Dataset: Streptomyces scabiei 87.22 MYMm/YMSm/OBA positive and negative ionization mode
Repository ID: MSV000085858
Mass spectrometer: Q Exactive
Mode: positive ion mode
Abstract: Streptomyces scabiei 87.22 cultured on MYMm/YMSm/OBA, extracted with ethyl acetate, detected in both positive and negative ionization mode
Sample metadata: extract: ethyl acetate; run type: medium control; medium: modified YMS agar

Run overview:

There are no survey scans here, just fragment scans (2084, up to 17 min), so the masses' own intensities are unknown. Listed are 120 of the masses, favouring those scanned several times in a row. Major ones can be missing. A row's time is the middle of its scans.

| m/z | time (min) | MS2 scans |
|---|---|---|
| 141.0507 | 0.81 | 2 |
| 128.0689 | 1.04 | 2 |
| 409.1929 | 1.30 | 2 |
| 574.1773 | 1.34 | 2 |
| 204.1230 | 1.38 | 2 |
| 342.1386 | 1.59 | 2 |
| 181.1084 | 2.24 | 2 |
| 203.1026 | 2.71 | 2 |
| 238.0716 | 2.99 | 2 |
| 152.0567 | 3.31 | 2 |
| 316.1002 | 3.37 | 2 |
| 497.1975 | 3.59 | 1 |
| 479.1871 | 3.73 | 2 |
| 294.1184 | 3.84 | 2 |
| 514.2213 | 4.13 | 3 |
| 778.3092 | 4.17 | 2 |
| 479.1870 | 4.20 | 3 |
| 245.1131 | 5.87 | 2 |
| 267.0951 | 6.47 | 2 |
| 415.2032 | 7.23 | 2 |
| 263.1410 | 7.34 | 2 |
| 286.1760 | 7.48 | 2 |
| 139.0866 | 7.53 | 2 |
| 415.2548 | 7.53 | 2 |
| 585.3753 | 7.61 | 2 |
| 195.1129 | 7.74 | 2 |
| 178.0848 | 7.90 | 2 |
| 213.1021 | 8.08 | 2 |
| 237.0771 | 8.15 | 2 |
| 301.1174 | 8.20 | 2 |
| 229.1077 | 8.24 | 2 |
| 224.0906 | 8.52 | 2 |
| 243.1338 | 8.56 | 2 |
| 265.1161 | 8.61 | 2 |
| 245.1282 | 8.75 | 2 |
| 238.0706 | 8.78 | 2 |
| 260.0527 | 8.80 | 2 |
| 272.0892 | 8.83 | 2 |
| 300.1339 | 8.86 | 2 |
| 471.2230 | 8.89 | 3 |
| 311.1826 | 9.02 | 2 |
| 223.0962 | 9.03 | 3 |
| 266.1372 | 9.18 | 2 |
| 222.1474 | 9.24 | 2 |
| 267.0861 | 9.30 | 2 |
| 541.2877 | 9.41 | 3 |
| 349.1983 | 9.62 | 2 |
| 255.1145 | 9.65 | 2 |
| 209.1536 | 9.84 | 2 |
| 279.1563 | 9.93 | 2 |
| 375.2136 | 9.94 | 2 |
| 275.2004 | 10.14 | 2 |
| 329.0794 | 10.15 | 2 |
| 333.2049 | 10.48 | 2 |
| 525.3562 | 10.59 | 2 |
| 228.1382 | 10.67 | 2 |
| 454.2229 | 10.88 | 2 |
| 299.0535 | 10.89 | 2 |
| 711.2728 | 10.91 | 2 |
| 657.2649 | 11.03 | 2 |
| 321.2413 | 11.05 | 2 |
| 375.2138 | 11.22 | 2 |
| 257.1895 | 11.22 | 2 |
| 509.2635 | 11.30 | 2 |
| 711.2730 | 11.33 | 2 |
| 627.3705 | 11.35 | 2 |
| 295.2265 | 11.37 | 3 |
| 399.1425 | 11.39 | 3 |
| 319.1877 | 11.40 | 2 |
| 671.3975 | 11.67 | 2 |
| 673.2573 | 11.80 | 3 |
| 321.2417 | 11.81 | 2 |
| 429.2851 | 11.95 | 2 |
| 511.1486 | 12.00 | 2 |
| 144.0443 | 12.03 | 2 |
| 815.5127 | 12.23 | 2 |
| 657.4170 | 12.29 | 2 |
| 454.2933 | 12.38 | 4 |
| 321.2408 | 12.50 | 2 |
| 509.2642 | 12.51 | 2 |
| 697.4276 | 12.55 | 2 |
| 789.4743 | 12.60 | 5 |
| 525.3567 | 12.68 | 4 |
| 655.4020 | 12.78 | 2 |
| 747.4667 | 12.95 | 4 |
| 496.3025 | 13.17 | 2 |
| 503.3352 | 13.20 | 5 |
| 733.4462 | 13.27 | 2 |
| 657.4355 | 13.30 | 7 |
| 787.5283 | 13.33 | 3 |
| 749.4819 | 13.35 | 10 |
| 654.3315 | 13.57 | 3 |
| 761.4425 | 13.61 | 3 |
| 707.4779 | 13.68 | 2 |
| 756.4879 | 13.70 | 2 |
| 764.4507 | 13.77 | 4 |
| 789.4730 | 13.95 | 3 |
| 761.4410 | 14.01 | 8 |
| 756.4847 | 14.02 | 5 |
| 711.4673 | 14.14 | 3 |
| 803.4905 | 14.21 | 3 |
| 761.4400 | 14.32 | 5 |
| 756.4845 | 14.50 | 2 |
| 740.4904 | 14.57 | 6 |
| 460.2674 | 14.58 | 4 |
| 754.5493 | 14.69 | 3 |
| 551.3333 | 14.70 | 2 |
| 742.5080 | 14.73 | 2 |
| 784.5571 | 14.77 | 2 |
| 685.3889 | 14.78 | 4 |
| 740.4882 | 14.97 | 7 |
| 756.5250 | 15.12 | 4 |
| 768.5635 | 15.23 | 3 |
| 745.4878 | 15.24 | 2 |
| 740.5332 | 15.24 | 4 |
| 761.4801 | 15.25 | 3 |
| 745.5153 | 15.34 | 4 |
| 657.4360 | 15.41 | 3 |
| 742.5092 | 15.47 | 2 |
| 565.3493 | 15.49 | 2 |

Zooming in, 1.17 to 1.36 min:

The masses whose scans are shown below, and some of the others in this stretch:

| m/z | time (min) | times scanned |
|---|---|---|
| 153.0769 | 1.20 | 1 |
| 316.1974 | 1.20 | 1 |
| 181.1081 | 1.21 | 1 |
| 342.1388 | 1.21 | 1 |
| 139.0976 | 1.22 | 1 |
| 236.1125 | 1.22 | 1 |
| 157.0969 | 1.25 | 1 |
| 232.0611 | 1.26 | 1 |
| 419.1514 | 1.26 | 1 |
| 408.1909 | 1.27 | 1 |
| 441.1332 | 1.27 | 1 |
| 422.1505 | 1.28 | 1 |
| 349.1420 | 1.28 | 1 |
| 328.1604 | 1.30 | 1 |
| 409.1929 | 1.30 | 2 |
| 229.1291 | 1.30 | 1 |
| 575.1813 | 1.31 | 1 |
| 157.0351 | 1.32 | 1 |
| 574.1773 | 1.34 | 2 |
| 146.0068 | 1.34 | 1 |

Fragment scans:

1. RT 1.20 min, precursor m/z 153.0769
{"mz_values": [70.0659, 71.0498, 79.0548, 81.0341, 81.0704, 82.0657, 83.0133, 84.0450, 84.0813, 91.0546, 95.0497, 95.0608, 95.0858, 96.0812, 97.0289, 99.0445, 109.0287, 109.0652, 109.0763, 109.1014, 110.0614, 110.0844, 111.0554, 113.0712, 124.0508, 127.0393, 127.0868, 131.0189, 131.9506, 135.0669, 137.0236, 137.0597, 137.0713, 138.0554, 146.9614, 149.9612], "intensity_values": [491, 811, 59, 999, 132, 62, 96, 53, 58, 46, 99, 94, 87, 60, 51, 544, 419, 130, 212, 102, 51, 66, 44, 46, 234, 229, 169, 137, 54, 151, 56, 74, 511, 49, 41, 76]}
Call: Best ion formula, uncertain: C6H9N4O+.
Peak formulas, by exact mass:
  70.0659 C4H8N+ loss of C2HN3O
  71.0498 C4H7O+ loss of C2H2N4
  82.0657 C5H8N+ loss of CHN3O
  84.0450 C4H6NO+ loss of C2H3N3
  95.0608 C5H7N2+ loss of CH2N2O
  111.0554 C5H7N2O+ loss of CH2N2
  113.0712 C5H9N2O+ loss of CN2
  124.0508 C5H6N3O+ loss of CH3N
  135.0669 C6H7N4+ loss of H2O
Ranked candidates for C6H10N4O2 [M+H-H2O]+:
  Linsidomine, N=c1c[n+](N2CCOCC2)[n-]o1, p=0.10
  other, p=0.90

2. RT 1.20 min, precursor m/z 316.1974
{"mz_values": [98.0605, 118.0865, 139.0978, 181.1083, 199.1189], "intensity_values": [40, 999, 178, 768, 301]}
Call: Candidate ion formulas, none certain: C13H26N5O4+ 0.43. By mass alone: 139.0978 C6H11N4+.

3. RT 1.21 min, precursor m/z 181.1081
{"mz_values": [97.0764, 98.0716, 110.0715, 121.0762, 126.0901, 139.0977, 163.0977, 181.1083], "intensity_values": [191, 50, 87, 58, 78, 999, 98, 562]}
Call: Ion formula C8H13N4O+; adduct and structure open.
Peak formulas, by exact mass:
  97.0764 C5H9N2+ loss of C3H4N2O
  98.0716 C4H8N3+ loss of C4H5NO
  110.0715 C5H8N3+ loss of C3H5NO
  121.0762 C7H9N2+ loss of CH4N2O
  139.0977 C6H11N4+ loss of C2H2O
  163.0977 C8H11N4+ loss of H2O
  181.1083 C8H13N4O+ precursor

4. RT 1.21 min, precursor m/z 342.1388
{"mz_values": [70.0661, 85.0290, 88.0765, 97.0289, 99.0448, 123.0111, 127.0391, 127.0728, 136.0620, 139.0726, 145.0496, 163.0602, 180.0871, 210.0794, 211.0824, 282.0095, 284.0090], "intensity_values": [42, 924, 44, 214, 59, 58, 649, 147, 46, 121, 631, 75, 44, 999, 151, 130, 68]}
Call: Likely formula C12H20O10 ([M+NH4]+, ion C12H24NO10+).
Peak formulas, by exact mass:
  85.0290 C4H5O2+
  97.0289 C5H5O2+
  99.0448 C5H7O2+
  127.0391 C6H7O3+
  145.0496 C6H9O4+
  163.0602 C6H11O5+
  180.0871 C6H14NO5+
Ranked candidates for C12H20O10 [M+NH4]+:
  OCC1OC(OC2(CO)OC3COC2C3O)C(O)C(O)C1O, p=0.05
  OCC1OC(OC2C3COC(O3)C(O)C2O)C(O)C(O)C1O, p=0.05
  OCC1OC2OC3C(OC(CO)C(O)C3O)OC2C(O)C1O, p=0.04
  other, p=0.86

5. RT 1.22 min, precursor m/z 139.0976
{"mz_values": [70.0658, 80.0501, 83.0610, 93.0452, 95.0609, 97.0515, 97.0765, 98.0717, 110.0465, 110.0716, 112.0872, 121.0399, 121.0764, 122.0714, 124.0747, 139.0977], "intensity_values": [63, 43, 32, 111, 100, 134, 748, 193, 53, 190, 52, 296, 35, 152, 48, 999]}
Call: Ion formula C6H11N4+; adduct and structure open.
Peak formulas, by exact mass:
  70.0658 C4H8N+ loss of C2H3N3
  80.0501 C5H6N+ loss of CH5N3
  83.0610 C4H7N2+ loss of C2H4N2
  93.0452 C5H5N2+ loss of CH6N2
  95.0609 C5H7N2+ loss of CH4N2
  97.0765 C5H9N2+ loss of CH2N2
  98.0717 C4H8N3+ loss of C2H3N
  110.0716 C5H8N3+ loss of CH3N
  112.0872 C5H10N3+ loss of HCN
  122.0714 C6H8N3+ loss of NH3
  139.0977 C6H11N4+ precursor

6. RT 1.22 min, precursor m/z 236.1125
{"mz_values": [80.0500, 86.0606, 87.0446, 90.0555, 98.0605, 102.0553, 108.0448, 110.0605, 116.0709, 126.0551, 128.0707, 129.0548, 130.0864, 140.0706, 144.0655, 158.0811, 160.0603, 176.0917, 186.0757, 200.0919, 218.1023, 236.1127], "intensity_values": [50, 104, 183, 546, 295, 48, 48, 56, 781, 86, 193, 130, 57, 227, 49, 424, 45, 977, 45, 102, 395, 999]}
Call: Likely formula C9H17NO6 ([M+H]+, ion C9H18NO6+). Likely class: Carboxylic acids and derivatives.
Peak formulas, by exact mass:
  80.0500 C5H6N+
  86.0606 C4H8NO+
  87.0446 C4H7O2+
  90.0555 C3H8NO2+
  98.0605 C5H8NO+
  102.0553 C4H8NO2+
  108.0448 C6H6NO+
  110.0605 C6H8NO+
  116.0709 C5H10NO2+
  126.0551 C6H8NO2+
  128.0707 C6H10NO2+
  129.0548 C6H9O3+
  130.0864 C6H12NO2+
  140.0706 C7H10NO2+
  144.0655 C6H10NO3+ loss of C3H8O3
  158.0811 C7H12NO3+ loss of C2H6O3
  160.0603 C6H10NO4+ loss of C3H8O2
  176.0917 C7H14NO4+ loss of C2H4O2
  186.0757 C8H12NO4+
  200.0919 C9H14NO4+ loss of 2 H2O
  218.1023 C9H16NO5+ loss of H2O
  236.1127 C9H18NO6+ precursor

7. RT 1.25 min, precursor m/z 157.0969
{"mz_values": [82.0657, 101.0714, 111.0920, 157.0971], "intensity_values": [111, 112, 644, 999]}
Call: Likely formula C7H12N2O2 ([M+H]+, ion C7H13N2O2+). Likely class: Carboxylic acids and derivatives.
Peak formulas, by exact mass:
  82.0657 C5H8N+ loss of C2H5NO2
  101.0714 C4H9N2O+ loss of C3H4O
  111.0920 C6H11N2+ loss of CH2O2
  157.0971 C7H13N2O2+ precursor
Ranked candidates for C7H12N2O2 [M+H]+:
  2-ethyl-1,4,5,6-tetrahydropyrimidine-6-carboxylic acid, CCC1=NCCC(C(=O)O)N1, p=0.39
  2-[(4-imino-3-methylbutan-2-ylidene)amino]acetic acid, CC(=NCC(=O)O)C(C)C=N, p=0.03
  other, p=0.58

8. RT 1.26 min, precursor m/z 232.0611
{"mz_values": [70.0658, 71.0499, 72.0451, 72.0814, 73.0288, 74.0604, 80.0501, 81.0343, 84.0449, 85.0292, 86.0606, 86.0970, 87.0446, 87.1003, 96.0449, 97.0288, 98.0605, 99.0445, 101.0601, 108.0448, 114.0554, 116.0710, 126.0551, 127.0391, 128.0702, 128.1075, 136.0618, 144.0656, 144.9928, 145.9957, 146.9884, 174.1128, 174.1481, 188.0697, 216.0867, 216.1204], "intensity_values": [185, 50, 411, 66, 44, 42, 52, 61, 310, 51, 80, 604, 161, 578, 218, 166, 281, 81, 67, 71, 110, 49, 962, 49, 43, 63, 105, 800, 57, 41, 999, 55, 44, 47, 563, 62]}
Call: [M+Na]+ of C7H15NO4S; best candidate, uncertain: 3[N-Morpholino]propane sulfonic acid, O=S(=O)(O)CCCN1CCOCC1. The call may need more than this one scan.
Peak formulas, by exact mass:
  70.0658 C4H8N+
  71.0499 C4H7O+
  72.0451 C3H6NO+
  72.0814 C4H10N+
  73.0288 C3H5O2+
  74.0604 C3H8NO+
  80.0501 C5H6N+
  81.0343 C5H5O+
  84.0449 C4H6NO+
  85.0292 C4H5O2+
  86.0606 C4H8NO+
  86.0970 C5H12N+
  87.0446 C4H7O2+
  96.0449 C5H6NO+
  97.0288 C5H5O2+
  98.0605 C5H8NO+
  99.0445 C5H7O2+
  101.0601 C5H9O2+
  108.0448 C6H6NO+
  114.0554 C5H8NO2+
  116.0710 C5H10NO2+
  126.0551 C6H8NO2+
  127.0391 C6H7O3+
  128.0702 C6H10NO2+
  128.1075 C7H14NO+
  144.0656 C6H10NO3+
  144.9928 C3H6NaO3S+ loss of C4H9NO
Ranked candidates for C7H15NO4S [M+Na]+:
  3[N-Morpholino]propane sulfonic acid, O=S(=O)(O)CCCN1CCOCC1, p=0.50
  other, p=0.50

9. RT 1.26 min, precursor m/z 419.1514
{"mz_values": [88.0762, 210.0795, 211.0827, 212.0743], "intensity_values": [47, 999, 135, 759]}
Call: Elutes with scan 8, and the two masses fit one molecule, C7H15NO4S, as [M+Na]+ there and [2M+H]+ here. So this ion is probably C14H31N2O8S2+.
Peak formulas, by exact mass:
  88.0762 C4H10NO+
  210.0795 C7H16NO4S+
  212.0743 C10H14NO2S+

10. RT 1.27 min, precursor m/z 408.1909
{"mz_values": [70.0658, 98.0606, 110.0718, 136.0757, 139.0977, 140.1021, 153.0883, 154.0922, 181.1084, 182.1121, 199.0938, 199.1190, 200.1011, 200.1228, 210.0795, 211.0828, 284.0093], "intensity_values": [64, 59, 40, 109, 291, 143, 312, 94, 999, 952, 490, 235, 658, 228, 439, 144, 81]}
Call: By mass alone: 139.0977 C6H11N4+, 136.0757 C8H10NO+, 98.0606 C5H8NO+.

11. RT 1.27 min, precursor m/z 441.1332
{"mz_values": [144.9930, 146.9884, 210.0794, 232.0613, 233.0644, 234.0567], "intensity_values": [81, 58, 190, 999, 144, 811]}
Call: Appears at about the same time as scan 8, and the two masses fit one molecule, C7H15NO4S, as [M+Na]+ there and [2M+Na]+ here. The ion is then C14H30N2NaO8S2+.
Peak formulas, by exact mass:
  144.9930 C3H6NaO3S+
  210.0794 C7H16NO4S+

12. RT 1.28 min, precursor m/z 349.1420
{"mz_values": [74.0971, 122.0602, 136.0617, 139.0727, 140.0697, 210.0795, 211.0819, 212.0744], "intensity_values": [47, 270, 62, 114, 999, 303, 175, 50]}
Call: By mass alone: 136.0617 C5H6N5+, 122.0602 C7H8NO+.

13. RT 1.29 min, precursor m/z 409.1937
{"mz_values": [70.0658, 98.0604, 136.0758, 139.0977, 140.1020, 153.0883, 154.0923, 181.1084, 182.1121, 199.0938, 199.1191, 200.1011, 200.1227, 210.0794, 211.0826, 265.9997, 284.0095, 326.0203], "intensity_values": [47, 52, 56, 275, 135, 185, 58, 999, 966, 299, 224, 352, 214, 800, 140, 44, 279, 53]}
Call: By mass alone: 139.0977 C6H11N4+, 136.0758 C8H10NO+, 98.0604 C5H8NO+.

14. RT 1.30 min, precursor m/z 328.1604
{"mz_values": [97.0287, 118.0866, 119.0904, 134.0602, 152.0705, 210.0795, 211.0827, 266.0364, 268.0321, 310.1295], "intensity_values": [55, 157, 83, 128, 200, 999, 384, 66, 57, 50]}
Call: By mass alone: 118.0866 C5H12NO2+, 97.0287 C5H5O2+.

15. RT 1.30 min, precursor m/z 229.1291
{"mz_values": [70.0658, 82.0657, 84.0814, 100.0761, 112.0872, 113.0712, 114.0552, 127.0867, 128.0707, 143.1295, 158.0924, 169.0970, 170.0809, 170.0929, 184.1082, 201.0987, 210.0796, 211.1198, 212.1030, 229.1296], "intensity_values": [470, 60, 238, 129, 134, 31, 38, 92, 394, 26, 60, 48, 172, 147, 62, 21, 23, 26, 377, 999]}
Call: Likely formula C9H16N4O3 ([M+H]+, ion C9H17N4O3+). Likely class: Carboxylic acids and derivatives.
Peak formulas, by exact mass:
  70.0658 C4H8N+
  82.0657 C5H8N+
  84.0814 C5H10N+
  100.0761 C5H10NO+
  112.0872 C5H10N3+
  113.0712 C5H9N2O+
  114.0552 C5H8NO2+
  127.0867 C6H11N2O+
  128.0707 C6H10NO2+
  143.1295 C6H15N4+ loss of C3H2O3
  158.0924 C6H12N3O2+ loss of C3H5NO
  169.0970 C8H13N2O2+ loss of CH4N2O
  170.0809 C8H12NO3+ loss of CH5N3
  170.0929 C7H12N3O2+ loss of C2H5NO
  184.1082 C8H14N3O2+ loss of CH3NO
  201.0987 C7H13N4O3+ loss of C2H4
  211.1198 C9H15N4O2+ loss of H2O
  212.1030 C9H14N3O3+ loss of NH3
  229.1296 C9H17N4O3+ precursor

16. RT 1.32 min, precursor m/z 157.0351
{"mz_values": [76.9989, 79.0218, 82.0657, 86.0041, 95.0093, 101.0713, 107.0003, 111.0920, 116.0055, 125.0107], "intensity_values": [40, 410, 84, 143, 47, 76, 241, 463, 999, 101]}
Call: Best ion formula, uncertain: C4H13O2S2+. The call may need more than this one scan. Much of the strong signal is not assigned to this ion.

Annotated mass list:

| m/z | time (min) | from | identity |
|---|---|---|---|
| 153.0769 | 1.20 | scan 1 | tentatively C6H9N4O+ |
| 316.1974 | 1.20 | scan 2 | unknown |
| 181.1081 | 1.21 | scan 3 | C8H13N4O+ |
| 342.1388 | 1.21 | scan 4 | probably C12H20O10 [M+NH4]+ |
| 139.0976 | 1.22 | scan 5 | C6H11N4+ |
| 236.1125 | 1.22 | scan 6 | probably C9H17NO6 [M+H]+ |
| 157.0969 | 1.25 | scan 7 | probably C7H12N2O2 [M+H]+ |
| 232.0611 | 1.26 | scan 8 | tentatively 3[N-Morpholino]propane sulfonic acid, C7H15NO4S [M+Na]+, usually a lab contaminant |
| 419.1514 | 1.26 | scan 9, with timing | probably [2M+H]+ of the molecule that gives 232.0611 (tentatively 3[N-Morpholino]propane sulfonic acid), usually a lab contaminant |
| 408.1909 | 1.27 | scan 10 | unknown |
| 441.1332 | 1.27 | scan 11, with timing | probably [2M+Na]+ of the molecule that gives 232.0611 (tentatively 3[N-Morpholino]propane sulfonic acid), usually a lab contaminant |
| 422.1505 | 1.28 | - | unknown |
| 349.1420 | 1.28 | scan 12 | unknown |
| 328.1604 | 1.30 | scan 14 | unknown |
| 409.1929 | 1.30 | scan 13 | unknown |
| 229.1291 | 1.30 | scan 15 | probably C9H16N4O3 [M+H]+ |
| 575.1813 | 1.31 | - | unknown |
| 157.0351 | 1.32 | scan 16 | tentatively C4H13O2S2+ (the spectrum may be mixed) |
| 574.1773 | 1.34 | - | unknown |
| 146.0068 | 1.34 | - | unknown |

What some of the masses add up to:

- At 1.26 min, 3 masses probably come from one molecule, tentatively 3[N-Morpholino]propane sulfonic acid (C7H15NO4S), usually a lab contaminant: 232.0611 [M+Na]+, 419.1514 [2M+H]+ and 441.1332 [2M+Na]+.